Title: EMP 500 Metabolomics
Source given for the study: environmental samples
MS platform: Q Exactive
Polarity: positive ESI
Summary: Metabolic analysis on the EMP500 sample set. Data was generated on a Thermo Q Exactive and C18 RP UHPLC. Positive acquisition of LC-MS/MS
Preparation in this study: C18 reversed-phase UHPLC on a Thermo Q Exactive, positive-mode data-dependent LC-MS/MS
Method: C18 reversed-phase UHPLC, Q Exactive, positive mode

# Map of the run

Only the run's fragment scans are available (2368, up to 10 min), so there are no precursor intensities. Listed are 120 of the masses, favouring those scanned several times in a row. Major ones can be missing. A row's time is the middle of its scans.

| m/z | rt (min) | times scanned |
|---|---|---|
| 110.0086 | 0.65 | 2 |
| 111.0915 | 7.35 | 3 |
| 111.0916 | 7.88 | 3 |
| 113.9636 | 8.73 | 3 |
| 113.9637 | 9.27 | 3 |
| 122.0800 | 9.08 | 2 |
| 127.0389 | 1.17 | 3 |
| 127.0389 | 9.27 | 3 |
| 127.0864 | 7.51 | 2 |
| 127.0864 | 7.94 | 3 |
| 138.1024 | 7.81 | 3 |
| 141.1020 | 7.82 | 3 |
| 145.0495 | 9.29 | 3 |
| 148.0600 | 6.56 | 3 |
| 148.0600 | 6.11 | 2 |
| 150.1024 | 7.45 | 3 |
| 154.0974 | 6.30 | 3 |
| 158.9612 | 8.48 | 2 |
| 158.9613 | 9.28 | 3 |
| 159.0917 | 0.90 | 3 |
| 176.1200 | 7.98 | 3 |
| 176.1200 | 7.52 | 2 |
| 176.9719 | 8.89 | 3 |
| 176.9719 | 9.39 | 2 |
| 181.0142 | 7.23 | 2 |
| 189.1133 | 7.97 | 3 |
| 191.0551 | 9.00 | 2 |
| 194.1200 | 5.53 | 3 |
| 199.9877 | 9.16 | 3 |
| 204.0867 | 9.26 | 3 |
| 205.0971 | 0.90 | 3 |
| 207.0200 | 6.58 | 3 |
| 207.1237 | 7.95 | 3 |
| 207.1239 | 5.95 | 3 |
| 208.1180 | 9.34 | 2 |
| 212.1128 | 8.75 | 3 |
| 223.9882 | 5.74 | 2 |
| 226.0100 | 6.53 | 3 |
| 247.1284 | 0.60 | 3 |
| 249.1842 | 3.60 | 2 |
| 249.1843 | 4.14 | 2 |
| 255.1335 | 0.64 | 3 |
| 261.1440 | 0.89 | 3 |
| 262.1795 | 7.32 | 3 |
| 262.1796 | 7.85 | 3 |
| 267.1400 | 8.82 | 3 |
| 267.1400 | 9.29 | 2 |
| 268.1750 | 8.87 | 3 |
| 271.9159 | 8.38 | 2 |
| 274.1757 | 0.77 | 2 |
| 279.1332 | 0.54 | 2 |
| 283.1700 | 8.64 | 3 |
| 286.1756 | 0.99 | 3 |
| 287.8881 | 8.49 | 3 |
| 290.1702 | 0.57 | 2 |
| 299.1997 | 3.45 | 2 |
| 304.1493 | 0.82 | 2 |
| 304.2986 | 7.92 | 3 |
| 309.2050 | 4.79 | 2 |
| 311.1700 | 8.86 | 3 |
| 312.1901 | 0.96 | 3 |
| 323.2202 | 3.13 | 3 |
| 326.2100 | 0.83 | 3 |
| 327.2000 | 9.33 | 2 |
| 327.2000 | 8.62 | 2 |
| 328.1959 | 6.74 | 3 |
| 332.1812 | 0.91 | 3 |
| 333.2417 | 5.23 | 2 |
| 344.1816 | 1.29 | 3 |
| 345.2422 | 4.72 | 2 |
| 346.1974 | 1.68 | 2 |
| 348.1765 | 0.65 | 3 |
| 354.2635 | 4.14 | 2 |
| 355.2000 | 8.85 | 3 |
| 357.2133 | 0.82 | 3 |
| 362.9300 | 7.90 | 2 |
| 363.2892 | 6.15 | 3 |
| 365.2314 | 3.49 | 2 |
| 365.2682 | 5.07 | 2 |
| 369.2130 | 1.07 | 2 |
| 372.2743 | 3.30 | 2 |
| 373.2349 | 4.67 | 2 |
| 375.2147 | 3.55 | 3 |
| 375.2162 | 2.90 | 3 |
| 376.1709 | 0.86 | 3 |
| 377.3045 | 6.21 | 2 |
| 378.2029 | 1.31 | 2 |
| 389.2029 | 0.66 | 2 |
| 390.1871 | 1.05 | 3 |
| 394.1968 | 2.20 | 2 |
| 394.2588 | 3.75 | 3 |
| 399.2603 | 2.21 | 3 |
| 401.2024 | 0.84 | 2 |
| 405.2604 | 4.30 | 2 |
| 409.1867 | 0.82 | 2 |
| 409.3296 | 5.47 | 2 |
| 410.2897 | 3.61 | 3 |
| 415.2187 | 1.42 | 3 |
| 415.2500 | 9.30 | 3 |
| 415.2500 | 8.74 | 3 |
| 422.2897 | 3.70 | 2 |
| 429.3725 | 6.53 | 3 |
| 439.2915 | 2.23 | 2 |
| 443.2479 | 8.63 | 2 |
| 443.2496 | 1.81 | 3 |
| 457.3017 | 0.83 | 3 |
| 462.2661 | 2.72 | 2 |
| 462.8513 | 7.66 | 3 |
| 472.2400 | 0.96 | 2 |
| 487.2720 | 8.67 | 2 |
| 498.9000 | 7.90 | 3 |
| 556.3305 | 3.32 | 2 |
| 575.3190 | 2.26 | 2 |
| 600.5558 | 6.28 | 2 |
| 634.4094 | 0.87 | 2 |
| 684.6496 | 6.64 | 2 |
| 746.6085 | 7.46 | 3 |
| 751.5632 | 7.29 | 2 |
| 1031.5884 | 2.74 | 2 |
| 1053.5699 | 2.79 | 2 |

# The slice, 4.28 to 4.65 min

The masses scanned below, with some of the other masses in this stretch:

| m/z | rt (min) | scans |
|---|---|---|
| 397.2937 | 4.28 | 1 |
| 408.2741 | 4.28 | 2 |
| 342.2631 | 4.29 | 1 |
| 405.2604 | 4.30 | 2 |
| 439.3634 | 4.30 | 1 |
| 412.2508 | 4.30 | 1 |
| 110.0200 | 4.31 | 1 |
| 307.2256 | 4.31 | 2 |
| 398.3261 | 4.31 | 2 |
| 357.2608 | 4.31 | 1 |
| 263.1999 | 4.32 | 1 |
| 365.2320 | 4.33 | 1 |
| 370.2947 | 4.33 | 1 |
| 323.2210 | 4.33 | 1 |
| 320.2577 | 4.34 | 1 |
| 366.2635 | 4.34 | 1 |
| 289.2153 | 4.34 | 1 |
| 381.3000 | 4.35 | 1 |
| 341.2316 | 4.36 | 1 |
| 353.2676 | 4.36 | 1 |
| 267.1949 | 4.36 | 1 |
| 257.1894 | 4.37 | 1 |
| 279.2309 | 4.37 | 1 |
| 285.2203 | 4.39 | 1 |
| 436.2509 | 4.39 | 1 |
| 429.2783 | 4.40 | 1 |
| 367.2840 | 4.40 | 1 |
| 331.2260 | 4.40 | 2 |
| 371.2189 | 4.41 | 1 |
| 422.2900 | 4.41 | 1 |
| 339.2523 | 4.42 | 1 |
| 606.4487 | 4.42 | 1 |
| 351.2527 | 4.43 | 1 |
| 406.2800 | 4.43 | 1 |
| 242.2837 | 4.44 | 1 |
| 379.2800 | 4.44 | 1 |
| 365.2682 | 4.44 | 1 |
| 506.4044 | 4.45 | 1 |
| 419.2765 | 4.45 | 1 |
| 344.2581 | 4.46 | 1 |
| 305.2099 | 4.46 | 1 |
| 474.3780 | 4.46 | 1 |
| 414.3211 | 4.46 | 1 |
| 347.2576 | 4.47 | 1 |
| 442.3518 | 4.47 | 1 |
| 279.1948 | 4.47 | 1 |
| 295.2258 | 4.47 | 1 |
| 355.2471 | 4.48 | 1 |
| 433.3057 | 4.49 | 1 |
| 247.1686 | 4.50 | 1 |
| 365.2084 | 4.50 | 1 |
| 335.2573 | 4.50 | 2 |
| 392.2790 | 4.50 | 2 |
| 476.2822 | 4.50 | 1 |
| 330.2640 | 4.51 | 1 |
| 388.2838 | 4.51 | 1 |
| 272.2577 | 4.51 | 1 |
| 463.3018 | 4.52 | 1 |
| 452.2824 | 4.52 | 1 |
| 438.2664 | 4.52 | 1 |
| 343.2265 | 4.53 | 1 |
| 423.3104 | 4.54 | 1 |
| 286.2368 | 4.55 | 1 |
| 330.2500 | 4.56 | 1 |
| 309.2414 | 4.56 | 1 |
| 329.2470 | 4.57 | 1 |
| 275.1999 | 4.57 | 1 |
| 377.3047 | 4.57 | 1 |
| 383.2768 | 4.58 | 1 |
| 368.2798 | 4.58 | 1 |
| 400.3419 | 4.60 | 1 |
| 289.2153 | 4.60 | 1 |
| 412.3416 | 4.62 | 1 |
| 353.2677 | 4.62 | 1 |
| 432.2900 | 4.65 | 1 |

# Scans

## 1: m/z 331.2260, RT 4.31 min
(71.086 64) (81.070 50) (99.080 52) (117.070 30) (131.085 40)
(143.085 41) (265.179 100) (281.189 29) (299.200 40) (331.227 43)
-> Composition C21H31O3+; not identified further. Confidence 1.00.
Assigned peaks:
  m/z 71.086 C5H11+
  m/z 81.070 C6H9+
  m/z 99.080 C6H11O+
  m/z 117.070 C9H9+
  m/z 131.085 C10H11+
  m/z 143.085 C11H11+
  m/z 265.179 C16H25O3+
  m/z 281.189 C20H25O+
  m/z 299.200 C20H27O2+
  m/z 331.227 precursor

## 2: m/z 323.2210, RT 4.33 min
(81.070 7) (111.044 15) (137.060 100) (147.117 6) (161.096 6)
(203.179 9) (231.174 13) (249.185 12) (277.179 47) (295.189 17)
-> Likely formula C19H30O4 ([M+H]+, ion C19H31O4+). Confidence 0.77.
Assigned peaks:
  m/z 81.070 C6H9+
  m/z 111.044 C6H7O2+
  m/z 137.060 C8H9O2+
  m/z 147.117 C11H15+
  m/z 161.096 C11H13O+
  m/z 203.179 C15H23+
  m/z 231.174 C16H23O+
  m/z 249.185 C16H25O2+
  m/z 277.179 C17H25O3+
  m/z 295.189 C17H27O4+

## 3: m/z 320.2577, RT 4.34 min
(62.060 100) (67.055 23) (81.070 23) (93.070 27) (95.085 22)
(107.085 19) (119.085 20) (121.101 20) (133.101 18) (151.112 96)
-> Lipid: NAE 18:4 (C20H33NO2, [M+H]+).
Assigned peaks:
  m/z 62.060 C2H8NO+
  m/z 67.055 C5H7+
  m/z 81.070 C6H9+
  m/z 93.070 C7H9+
  m/z 95.085 C7H11+
  m/z 107.085 C8H11+
  m/z 119.085 C9H11+
  m/z 121.101 C9H13+
  m/z 133.101 C10H13+
  m/z 151.112 C10H15O+

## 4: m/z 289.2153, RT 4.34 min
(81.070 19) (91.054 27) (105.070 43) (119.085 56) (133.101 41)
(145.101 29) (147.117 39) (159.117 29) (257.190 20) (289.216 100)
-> Composition C19H29O2+; not identified further. Confidence 1.00.
Assigned peaks:
  m/z 81.070 C6H9+
  m/z 91.054 C7H7+
  m/z 105.070 C8H9+
  m/z 119.085 C9H11+
  m/z 133.101 C10H13+
  m/z 145.101 C11H13+
  m/z 147.117 C11H15+
  m/z 159.117 C12H15+
  m/z 257.190 C18H25O+
  m/z 289.216 precursor

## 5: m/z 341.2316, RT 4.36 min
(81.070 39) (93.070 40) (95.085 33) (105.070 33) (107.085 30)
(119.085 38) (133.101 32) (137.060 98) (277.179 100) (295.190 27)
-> Likely formula C19H32O5 ([M+H]+, ion C19H33O5+). Confidence 0.81.
Assigned peaks:
  m/z 81.070 C6H9+
  m/z 93.070 C7H9+
  m/z 95.085 C7H11+
  m/z 105.070 C8H9+
  m/z 107.085 C8H11+
  m/z 119.085 C9H11+
  m/z 133.101 C10H13+
  m/z 137.060 C8H9O2+
  m/z 277.179 C17H25O3+
  m/z 295.190 C17H27O4+

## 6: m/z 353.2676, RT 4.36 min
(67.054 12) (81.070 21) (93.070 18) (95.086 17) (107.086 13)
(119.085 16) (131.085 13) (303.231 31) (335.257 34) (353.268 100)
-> Likely formula C21H36O4 ([M+H]+, ion C21H37O4+). Confidence 0.70.
Assigned peaks:
  m/z 67.054 C5H7+
  m/z 81.070 C6H9+
  m/z 93.070 C7H9+
  m/z 95.086 C7H11+
  m/z 107.086 C8H11+
  m/z 119.085 C9H11+
  m/z 131.085 C10H11+
  m/z 303.231 C20H31O2+
  m/z 335.257 C21H35O3+
  m/z 353.268 precursor

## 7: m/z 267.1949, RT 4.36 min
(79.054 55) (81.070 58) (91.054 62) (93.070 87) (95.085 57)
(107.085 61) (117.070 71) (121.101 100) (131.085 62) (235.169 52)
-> Composition C16H27O3+; not identified further. Confidence 1.00.
Assigned peaks:
  m/z 79.054 C6H7+
  m/z 81.070 C6H9+
  m/z 91.054 C7H7+
  m/z 93.070 C7H9+
  m/z 95.085 C7H11+
  m/z 107.085 C8H11+
  m/z 117.070 C9H9+
  m/z 121.101 C9H13+
  m/z 131.085 C10H11+
  m/z 235.169 C15H23O2+

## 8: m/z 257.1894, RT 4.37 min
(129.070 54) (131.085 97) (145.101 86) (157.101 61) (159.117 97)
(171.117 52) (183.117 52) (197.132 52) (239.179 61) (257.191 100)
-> Composition C18H25O+; not identified further. Confidence 1.00.
Assigned peaks:
  m/z 129.070 C10H9+
  m/z 131.085 C10H11+
  m/z 145.101 C11H13+
  m/z 157.101 C12H13+
  m/z 159.117 C12H15+
  m/z 171.117 C13H15+
  m/z 183.117 C14H15+
  m/z 197.132 C15H17+
  m/z 239.179 C18H23+
  m/z 257.191 precursor

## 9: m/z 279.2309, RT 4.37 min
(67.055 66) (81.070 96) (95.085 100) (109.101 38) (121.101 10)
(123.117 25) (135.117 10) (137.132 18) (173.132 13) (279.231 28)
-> Composition C18H31O2+; not identified further. Confidence 1.00. Class: Fatty Acyls.
Assigned peaks:
  m/z 67.055 C5H7+
  m/z 81.070 C6H9+
  m/z 95.085 C7H11+
  m/z 109.101 C8H13+
  m/z 121.101 C9H13+
  m/z 123.117 C9H15+
  m/z 135.117 C10H15+
  m/z 137.132 C10H17+
  m/z 279.231 precursor

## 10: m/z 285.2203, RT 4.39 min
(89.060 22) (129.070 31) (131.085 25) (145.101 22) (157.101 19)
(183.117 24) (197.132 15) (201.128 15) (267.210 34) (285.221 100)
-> Composition C20H29O+; not identified further. Confidence 1.00.
Assigned peaks:
  m/z 129.070 C10H9+
  m/z 131.085 C10H11+
  m/z 145.101 C11H13+
  m/z 157.101 C12H13+
  m/z 183.117 C14H15+
  m/z 197.132 C15H17+
  m/z 201.128 C14H17O+
  m/z 267.210 C20H27+
  m/z 285.221 precursor

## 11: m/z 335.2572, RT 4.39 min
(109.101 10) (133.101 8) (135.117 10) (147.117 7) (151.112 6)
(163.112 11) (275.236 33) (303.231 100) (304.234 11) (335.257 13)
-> Composition C21H35O3+; not identified further. Confidence 1.00.
Assigned peaks:
  m/z 109.101 C8H13+
  m/z 133.101 C10H13+
  m/z 135.117 C10H15+
  m/z 147.117 C11H15+
  m/z 151.112 C10H15O+
  m/z 163.112 C11H15O+
  m/z 275.236 C19H31O+
  m/z 303.231 C20H31O2+
  m/z 335.257 precursor

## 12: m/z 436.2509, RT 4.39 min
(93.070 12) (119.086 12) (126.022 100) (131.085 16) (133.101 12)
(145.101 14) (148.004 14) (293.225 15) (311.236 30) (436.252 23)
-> FA 22:6 amide of taurine, C24H37NO4S, [M+H]+ (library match). The chain is known only by its carbons and double bonds. (N-acyl amide).
Assigned peaks:
  m/z 93.070 C7H9+
  m/z 119.086 C9H11+
  m/z 126.022 C2H8NO3S+
  m/z 131.085 C10H11+
  m/z 133.101 C10H13+
  m/z 145.101 C11H13+
  m/z 293.225 C22H29+
  m/z 311.236 C22H31O+
  m/z 436.252 precursor

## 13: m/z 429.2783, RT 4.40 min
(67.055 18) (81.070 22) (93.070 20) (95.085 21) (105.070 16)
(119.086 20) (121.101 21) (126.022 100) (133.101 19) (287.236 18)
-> Tentatively the lipid FA 20:4 amide of taurine (C22H37NO4S, [M+NH4]+). Confidence 0.69.
Assigned peaks:
  m/z 67.055 C5H7+
  m/z 81.070 C6H9+
  m/z 93.070 C7H9+
  m/z 95.085 C7H11+
  m/z 105.070 C8H9+
  m/z 119.086 C9H11+
  m/z 121.101 C9H13+
  m/z 126.022 C2H8NO3S+
  m/z 133.101 C10H13+
  m/z 287.236 C20H31O+

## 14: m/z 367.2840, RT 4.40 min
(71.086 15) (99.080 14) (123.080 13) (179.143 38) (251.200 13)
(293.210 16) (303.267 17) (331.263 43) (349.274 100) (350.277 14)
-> Likely formula C22H38O4 ([M+H]+, ion C22H39O4+). Confidence 0.93.
Assigned peaks:
  m/z 71.086 C5H11+
  m/z 99.080 C6H11O+
  m/z 123.080 C8H11O+
  m/z 179.143 C12H19O+
  m/z 251.200 C16H27O2+
  m/z 293.210 C18H29O3+
  m/z 303.267 C21H35O+
  m/z 331.263 C22H35O2+
  m/z 349.274 C22H37O3+

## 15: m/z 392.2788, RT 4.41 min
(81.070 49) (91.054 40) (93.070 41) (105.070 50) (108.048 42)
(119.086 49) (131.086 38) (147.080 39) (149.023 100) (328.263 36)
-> Composition C23H38NO4+; not identified further. Confidence 1.00.
Assigned peaks:
  m/z 81.070 C6H9+
  m/z 91.054 C7H7+
  m/z 93.070 C7H9+
  m/z 105.070 C8H9+
  m/z 119.086 C9H11+
  m/z 131.086 C10H11+
  m/z 147.080 C10H11O+
  m/z 149.023 C8H5O3+
  m/z 328.263 C22H34NO+

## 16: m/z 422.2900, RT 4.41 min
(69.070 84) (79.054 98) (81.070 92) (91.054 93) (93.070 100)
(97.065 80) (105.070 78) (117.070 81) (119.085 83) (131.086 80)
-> Composition C24H40NO5+; not identified further. Confidence 1.00.
Assigned peaks:
  m/z 69.070 C5H9+
  m/z 79.054 C6H7+
  m/z 81.070 C6H9+
  m/z 91.054 C7H7+
  m/z 93.070 C7H9+
  m/z 97.065 C6H9O+
  m/z 105.070 C8H9+
  m/z 117.070 C9H9+
  m/z 119.085 C9H11+
  m/z 131.086 C10H11+

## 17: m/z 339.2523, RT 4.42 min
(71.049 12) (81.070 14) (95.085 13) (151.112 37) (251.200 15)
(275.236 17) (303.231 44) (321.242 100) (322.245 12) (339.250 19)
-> Likely formula C20H34O4 ([M+H]+, ion C20H35O4+). Confidence 0.79.
Assigned peaks:
  m/z 71.049 C4H7O+
  m/z 81.070 C6H9+
  m/z 95.085 C7H11+
  m/z 151.112 C10H15O+
  m/z 251.200 C16H27O2+
  m/z 275.236 C19H31O+
  m/z 303.231 C20H31O2+
  m/z 321.242 C20H33O3+
  m/z 339.250 precursor

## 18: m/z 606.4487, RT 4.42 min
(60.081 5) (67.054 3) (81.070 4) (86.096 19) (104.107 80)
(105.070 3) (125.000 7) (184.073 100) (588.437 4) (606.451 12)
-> Level 3: LPC 24:1 | C32H64NO7P | [M+H]+.
Assigned peaks:
  m/z 60.081 C3H10N+
  m/z 86.096 C5H12N+
  m/z 104.107 C5H14NO+
  m/z 125.000 C2H6O4P+
  m/z 184.073 C5H15NO4P+
  m/z 588.437 C32H63NO6P+
  m/z 606.451 precursor

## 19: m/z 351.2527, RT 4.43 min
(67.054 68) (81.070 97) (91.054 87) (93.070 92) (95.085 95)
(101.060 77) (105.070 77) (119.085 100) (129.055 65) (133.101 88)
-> Likely formula C21H34O4 ([M+H]+, ion C21H35O4+). Confidence 0.94.
Assigned peaks:
  m/z 67.054 C5H7+
  m/z 81.070 C6H9+
  m/z 91.054 C7H7+
  m/z 93.070 C7H9+
  m/z 95.085 C7H11+
  m/z 101.060 C5H9O2+
  m/z 105.070 C8H9+
  m/z 119.085 C9H11+
  m/z 129.055 C6H9O3+
  m/z 133.101 C10H13+

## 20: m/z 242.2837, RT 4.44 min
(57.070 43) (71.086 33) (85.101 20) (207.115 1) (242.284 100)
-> Composition C16H36N+; not identified further. Confidence 1.00. Class: Organonitrogen compounds.
Assigned peaks:
  m/z 57.070 C4H9+
  m/z 71.086 C5H11+
  m/z 85.101 C6H13+
  m/z 242.284 precursor

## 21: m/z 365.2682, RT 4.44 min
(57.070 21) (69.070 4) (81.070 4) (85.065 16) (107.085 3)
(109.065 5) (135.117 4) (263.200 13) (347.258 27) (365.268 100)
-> Composition C22H37O4+; not identified further. Confidence 0.99.
Assigned peaks:
  m/z 57.070 C4H9+
  m/z 69.070 C5H9+
  m/z 81.070 C6H9+
  m/z 85.065 C5H9O+
  m/z 107.085 C8H11+
  m/z 109.065 C7H9O+
  m/z 135.117 C10H15+
  m/z 263.200 C17H27O2+
  m/z 347.258 C22H35O3+
  m/z 365.268 precursor

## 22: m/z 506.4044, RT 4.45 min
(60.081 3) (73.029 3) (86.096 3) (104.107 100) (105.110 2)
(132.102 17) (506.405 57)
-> Level 4: C27H56NO7+.

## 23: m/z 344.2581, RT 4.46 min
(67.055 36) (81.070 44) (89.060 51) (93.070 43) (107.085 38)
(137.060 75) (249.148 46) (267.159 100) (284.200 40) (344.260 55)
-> Composition C22H34NO2+; not identified further. Confidence 0.94.
Assigned peaks:
  m/z 67.055 C5H7+
  m/z 81.070 C6H9+
  m/z 93.070 C7H9+
  m/z 107.085 C8H11+
  m/z 137.060 C8H9O2+
  m/z 284.200 C19H26NO+
  m/z 344.260 precursor

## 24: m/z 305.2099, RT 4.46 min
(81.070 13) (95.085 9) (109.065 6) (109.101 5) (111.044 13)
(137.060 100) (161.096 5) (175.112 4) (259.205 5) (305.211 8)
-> Composition C19H29O3+; not identified further. Confidence 0.98.
Assigned peaks:
  m/z 81.070 C6H9+
  m/z 95.085 C7H11+
  m/z 109.065 C7H9O+
  m/z 109.101 C8H13+
  m/z 111.044 C6H7O2+
  m/z 137.060 C8H9O2+
  m/z 161.096 C11H13O+
  m/z 175.112 C12H15O+
  m/z 259.205 C18H27O+
  m/z 305.211 precursor

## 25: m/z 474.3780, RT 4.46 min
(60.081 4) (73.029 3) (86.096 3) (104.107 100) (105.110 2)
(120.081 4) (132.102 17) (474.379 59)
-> Best ion formula, uncertain: C26H52NO6+. Confidence 0.89.
Assigned peaks:
  m/z 104.107 C5H14NO+
  m/z 132.102 C6H14NO2+
  m/z 474.379 precursor

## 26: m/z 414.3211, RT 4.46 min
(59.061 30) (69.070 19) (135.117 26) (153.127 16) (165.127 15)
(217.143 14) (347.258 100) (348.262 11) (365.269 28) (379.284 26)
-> Likely formula C23H40O5 ([M+NH4]+, ion C23H44NO5+). Confidence 0.97.
Assigned peaks:
  m/z 69.070 C5H9+
  m/z 135.117 C10H15+
  m/z 153.127 C10H17O+
  m/z 165.127 C11H17O+
  m/z 217.143 C11H21O4+
  m/z 347.258 C22H35O3+
  m/z 365.269 C22H37O4+
  m/z 379.284 C23H39O4+

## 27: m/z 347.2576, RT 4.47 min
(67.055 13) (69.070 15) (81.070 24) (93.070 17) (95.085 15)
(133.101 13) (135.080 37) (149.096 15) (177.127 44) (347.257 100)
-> Composition C22H35O3+; not identified further. Confidence 0.99.
Assigned peaks:
  m/z 67.055 C5H7+
  m/z 69.070 C5H9+
  m/z 81.070 C6H9+
  m/z 93.070 C7H9+
  m/z 95.085 C7H11+
  m/z 133.101 C10H13+
  m/z 135.080 C9H11O+
  m/z 149.096 C10H13O+
  m/z 177.127 C12H17O+
  m/z 347.257 precursor

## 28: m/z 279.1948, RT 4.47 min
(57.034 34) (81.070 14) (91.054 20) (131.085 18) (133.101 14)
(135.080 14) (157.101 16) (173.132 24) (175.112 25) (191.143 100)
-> Composition C17H27O3+; not identified further. Confidence 0.98.
Assigned peaks:
  m/z 57.034 C3H5O+
  m/z 81.070 C6H9+
  m/z 91.054 C7H7+
  m/z 131.085 C10H11+
  m/z 133.101 C10H13+
  m/z 135.080 C9H11O+
  m/z 173.132 C13H17+
  m/z 175.112 C12H15O+
  m/z 191.143 C13H19O+

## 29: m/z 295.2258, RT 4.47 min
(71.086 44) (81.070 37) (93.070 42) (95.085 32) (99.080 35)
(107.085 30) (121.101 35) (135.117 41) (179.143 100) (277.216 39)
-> FA 18:3;O, C18H30O3, [M+H]+ (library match). Compound class: fatty acid.
Assigned peaks:
  m/z 71.086 C5H11+
  m/z 81.070 C6H9+
  m/z 93.070 C7H9+
  m/z 95.085 C7H11+
  m/z 99.080 C6H11O+
  m/z 107.085 C8H11+
  m/z 121.101 C9H13+
  m/z 135.117 C10H15+
  m/z 179.143 C12H19O+
  m/z 277.216 C18H29O2+

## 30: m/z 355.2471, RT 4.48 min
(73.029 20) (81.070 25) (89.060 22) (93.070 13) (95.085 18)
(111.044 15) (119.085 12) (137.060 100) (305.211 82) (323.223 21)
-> Likely formula C20H34O5 ([M+H]+, ion C20H35O5+). Confidence 0.91.
Assigned peaks:
  m/z 73.029 C3H5O2+
  m/z 81.070 C6H9+
  m/z 93.070 C7H9+
  m/z 95.085 C7H11+
  m/z 111.044 C6H7O2+
  m/z 119.085 C9H11+
  m/z 137.060 C8H9O2+
  m/z 305.211 C19H29O3+
  m/z 323.223 C19H31O4+

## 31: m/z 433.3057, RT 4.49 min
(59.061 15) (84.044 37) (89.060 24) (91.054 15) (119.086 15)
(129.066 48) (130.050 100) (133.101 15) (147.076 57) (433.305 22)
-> Likely formula C25H40N2O4 ([M+H]+, ion C25H41N2O4+). Confidence 0.91. Class: Carboxylic acids and derivatives.
Assigned peaks:
  m/z 59.061 C2H7N2+
  m/z 84.044 C4H6NO+
  m/z 91.054 C7H7+
  m/z 119.086 C9H11+
  m/z 129.066 C5H9N2O2+
  m/z 130.050 C5H8NO3+
  m/z 133.101 C10H13+
  m/z 147.076 C5H11N2O3+
  m/z 433.305 precursor

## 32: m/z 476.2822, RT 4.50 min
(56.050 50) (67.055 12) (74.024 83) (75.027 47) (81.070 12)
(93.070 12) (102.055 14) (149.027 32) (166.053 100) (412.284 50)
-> Likely formula C27H41NO4S ([M+H]+, ion C27H42NO4S+). Confidence 0.91. Class: Carboxylic acids and derivatives.
Assigned peaks:
  m/z 56.050 C3H6N+
  m/z 67.055 C5H7+
  m/z 74.024 C2H4NO2+
  m/z 75.027 C3H7S+
  m/z 81.070 C6H9+
  m/z 93.070 C7H9+
  m/z 102.055 C4H8NO2+
  m/z 149.027 C5H9O3S+
  m/z 166.053 C5H12NO3S+
  m/z 412.284 C26H38NO3+

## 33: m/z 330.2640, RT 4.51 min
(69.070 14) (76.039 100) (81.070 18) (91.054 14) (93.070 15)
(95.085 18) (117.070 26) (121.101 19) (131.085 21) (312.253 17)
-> Level 3: C18H35NO4 | [M+H]+ | 3-hydroxyhexadecanoyl glycine or isomer | C(=O)(O)CNC(=O)CC(O)CCCCCCCCCCCCC Branching and double-bond position are not determined by this spectrum. Class: Carboxylic acids and derivatives.
Assigned peaks:
  m/z 69.070 C5H9+
  m/z 76.039 C2H6NO2+
  m/z 81.070 C6H9+
  m/z 93.070 C7H9+
  m/z 95.085 C7H11+
  m/z 121.101 C9H13+
  m/z 312.253 C18H34NO3+

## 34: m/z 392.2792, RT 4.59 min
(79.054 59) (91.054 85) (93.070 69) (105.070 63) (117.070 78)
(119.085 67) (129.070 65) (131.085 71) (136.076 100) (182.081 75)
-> Composition C23H38NO4+; not identified further. Confidence 1.00.
Assigned peaks:
  m/z 79.054 C6H7+
  m/z 91.054 C7H7+
  m/z 93.070 C7H9+
  m/z 105.070 C8H9+
  m/z 117.070 C9H9+
  m/z 119.085 C9H11+
  m/z 129.070 C10H9+
  m/z 131.085 C10H11+
  m/z 182.081 C9H12NO3+

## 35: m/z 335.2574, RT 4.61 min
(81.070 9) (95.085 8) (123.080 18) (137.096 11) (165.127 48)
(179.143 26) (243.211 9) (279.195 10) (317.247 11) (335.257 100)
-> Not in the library, but it fragments like FA 18:4 ethyl ester offset by +30.0106 = +CH2O. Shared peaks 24, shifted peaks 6. That gives C21H34O3 ([M+H]+). The formula is firmer than the structure.
Assigned peaks:
  m/z 81.070 C6H9+
  m/z 95.085 C7H11+
  m/z 123.080 C8H11O+
  m/z 137.096 C9H13O+
  m/z 165.127 C11H17O+
  m/z 179.143 C12H19O+
  m/z 335.257 precursor

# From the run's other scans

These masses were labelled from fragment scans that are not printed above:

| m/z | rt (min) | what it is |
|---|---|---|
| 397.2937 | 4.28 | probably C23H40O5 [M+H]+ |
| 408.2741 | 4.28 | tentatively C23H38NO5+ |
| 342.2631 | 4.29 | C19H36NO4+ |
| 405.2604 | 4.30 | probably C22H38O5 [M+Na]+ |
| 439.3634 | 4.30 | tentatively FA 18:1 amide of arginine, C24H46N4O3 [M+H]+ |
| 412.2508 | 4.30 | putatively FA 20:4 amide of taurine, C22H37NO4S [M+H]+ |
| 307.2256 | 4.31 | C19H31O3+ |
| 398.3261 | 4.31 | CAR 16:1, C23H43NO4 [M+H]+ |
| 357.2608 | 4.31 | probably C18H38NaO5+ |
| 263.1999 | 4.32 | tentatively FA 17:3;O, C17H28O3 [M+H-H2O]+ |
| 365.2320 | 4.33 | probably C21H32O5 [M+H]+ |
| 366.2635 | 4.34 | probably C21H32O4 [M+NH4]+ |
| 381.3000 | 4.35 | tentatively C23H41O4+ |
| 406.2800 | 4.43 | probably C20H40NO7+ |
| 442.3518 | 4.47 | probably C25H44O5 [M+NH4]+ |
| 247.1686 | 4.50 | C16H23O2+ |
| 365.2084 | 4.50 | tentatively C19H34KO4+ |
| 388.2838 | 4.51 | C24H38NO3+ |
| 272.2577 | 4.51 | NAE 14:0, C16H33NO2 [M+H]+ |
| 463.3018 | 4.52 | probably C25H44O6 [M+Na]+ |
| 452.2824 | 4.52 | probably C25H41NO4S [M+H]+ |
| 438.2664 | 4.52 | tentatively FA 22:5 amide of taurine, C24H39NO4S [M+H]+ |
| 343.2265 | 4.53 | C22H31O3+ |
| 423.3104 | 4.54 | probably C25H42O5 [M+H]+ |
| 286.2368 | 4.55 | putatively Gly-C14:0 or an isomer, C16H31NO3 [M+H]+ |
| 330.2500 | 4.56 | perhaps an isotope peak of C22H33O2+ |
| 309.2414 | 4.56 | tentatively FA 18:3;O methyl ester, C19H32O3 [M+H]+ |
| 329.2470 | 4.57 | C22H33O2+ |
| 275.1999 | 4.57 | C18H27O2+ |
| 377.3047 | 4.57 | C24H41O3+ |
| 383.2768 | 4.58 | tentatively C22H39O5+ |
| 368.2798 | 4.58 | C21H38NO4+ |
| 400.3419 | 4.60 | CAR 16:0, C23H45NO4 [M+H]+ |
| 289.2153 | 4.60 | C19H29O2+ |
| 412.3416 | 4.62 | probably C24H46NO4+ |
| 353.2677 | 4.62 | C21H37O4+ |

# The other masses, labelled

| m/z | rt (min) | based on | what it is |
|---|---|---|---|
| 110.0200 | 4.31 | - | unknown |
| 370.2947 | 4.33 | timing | probably [M+NH4]+ of the molecule that gives 353.2676 (C21H36O4) |
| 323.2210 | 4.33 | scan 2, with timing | probably [M+H-H2O]+ of the molecule that gives 341.2316 (C19H32O5) |
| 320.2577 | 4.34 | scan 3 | NAE 18:4, C20H33NO2 [M+H]+ |
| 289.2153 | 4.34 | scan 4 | C19H29O2+ |
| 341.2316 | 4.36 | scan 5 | probably C19H32O5 [M+H]+ |
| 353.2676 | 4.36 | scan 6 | probably C21H36O4 [M+H]+ |
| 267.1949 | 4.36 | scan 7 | C16H27O3+ |
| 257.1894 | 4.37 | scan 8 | C18H25O+ |
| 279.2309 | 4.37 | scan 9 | C18H31O2+ |
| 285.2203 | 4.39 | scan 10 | C20H29O+ |
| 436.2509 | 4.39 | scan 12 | putatively FA 22:6 amide of taurine, C24H37NO4S [M+H]+ |
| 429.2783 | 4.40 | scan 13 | tentatively FA 20:4 amide of taurine, C22H37NO4S [M+NH4]+ |
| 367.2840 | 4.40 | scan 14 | probably C22H38O4 [M+H]+ |
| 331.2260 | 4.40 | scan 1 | C21H31O3+ |
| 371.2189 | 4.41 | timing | probably [M+Na]+ of the molecule that gives 366.2635 (C21H32O4) |
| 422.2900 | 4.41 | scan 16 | C24H40NO5+ |
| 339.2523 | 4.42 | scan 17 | probably C20H34O4 [M+H]+ |
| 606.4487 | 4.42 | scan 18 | LPC 24:1, C32H64NO7P [M+H]+ |
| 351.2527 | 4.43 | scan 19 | probably C21H34O4 [M+H]+ |
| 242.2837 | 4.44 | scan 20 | C16H36N+ |
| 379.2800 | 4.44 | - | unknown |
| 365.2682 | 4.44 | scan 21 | C22H37O4+ |
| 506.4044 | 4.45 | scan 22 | C27H56NO7+ |
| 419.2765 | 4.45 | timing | probably [M+Na]+ of the molecule that gives 414.3211 (C23H40O5) |
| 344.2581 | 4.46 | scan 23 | C22H34NO2+ |
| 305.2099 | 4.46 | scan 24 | C19H29O3+ |
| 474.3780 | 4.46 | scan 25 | tentatively C26H52NO6+ |
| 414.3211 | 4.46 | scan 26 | probably C23H40O5 [M+NH4]+ |
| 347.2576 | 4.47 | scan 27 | C22H35O3+ |
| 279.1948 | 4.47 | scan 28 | C17H27O3+ |
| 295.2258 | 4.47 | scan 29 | putatively FA 18:3;O, C18H30O3 [M+H]+ |
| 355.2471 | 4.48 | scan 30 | probably C20H34O5 [M+H]+ |
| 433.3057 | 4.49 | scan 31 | probably C25H40N2O4 [M+H]+ |
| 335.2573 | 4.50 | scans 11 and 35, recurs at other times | probably C21H34O3 [M+H]+ (perhaps background, or a peak's tail) |
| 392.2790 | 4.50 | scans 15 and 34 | C23H38NO4+ |
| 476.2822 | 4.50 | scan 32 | probably C27H41NO4S [M+H]+ |
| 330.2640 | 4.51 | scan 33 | tentatively 3-hydroxyhexadecanoyl glycine or an isomer, C18H35NO4 [M+H]+ |
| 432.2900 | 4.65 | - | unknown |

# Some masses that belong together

- At 4.34 min, 2 masses probably come from one molecule, C21H32O4: 366.2635 [M+NH4]+ and 371.2189 [M+Na]+.
- At 4.36 min, 2 masses probably come from one molecule, C19H32O5: 341.2316 [M+H]+ and 323.2210 [M+H-H2O]+.
- At 4.36 min, 2 masses probably come from one molecule, C21H36O4: 353.2676 [M+H]+ and 370.2947 [M+NH4]+.
- At 4.46 min, 2 masses probably come from one molecule, C23H40O5: 414.3211 [M+NH4]+ and 419.2765 [M+Na]+.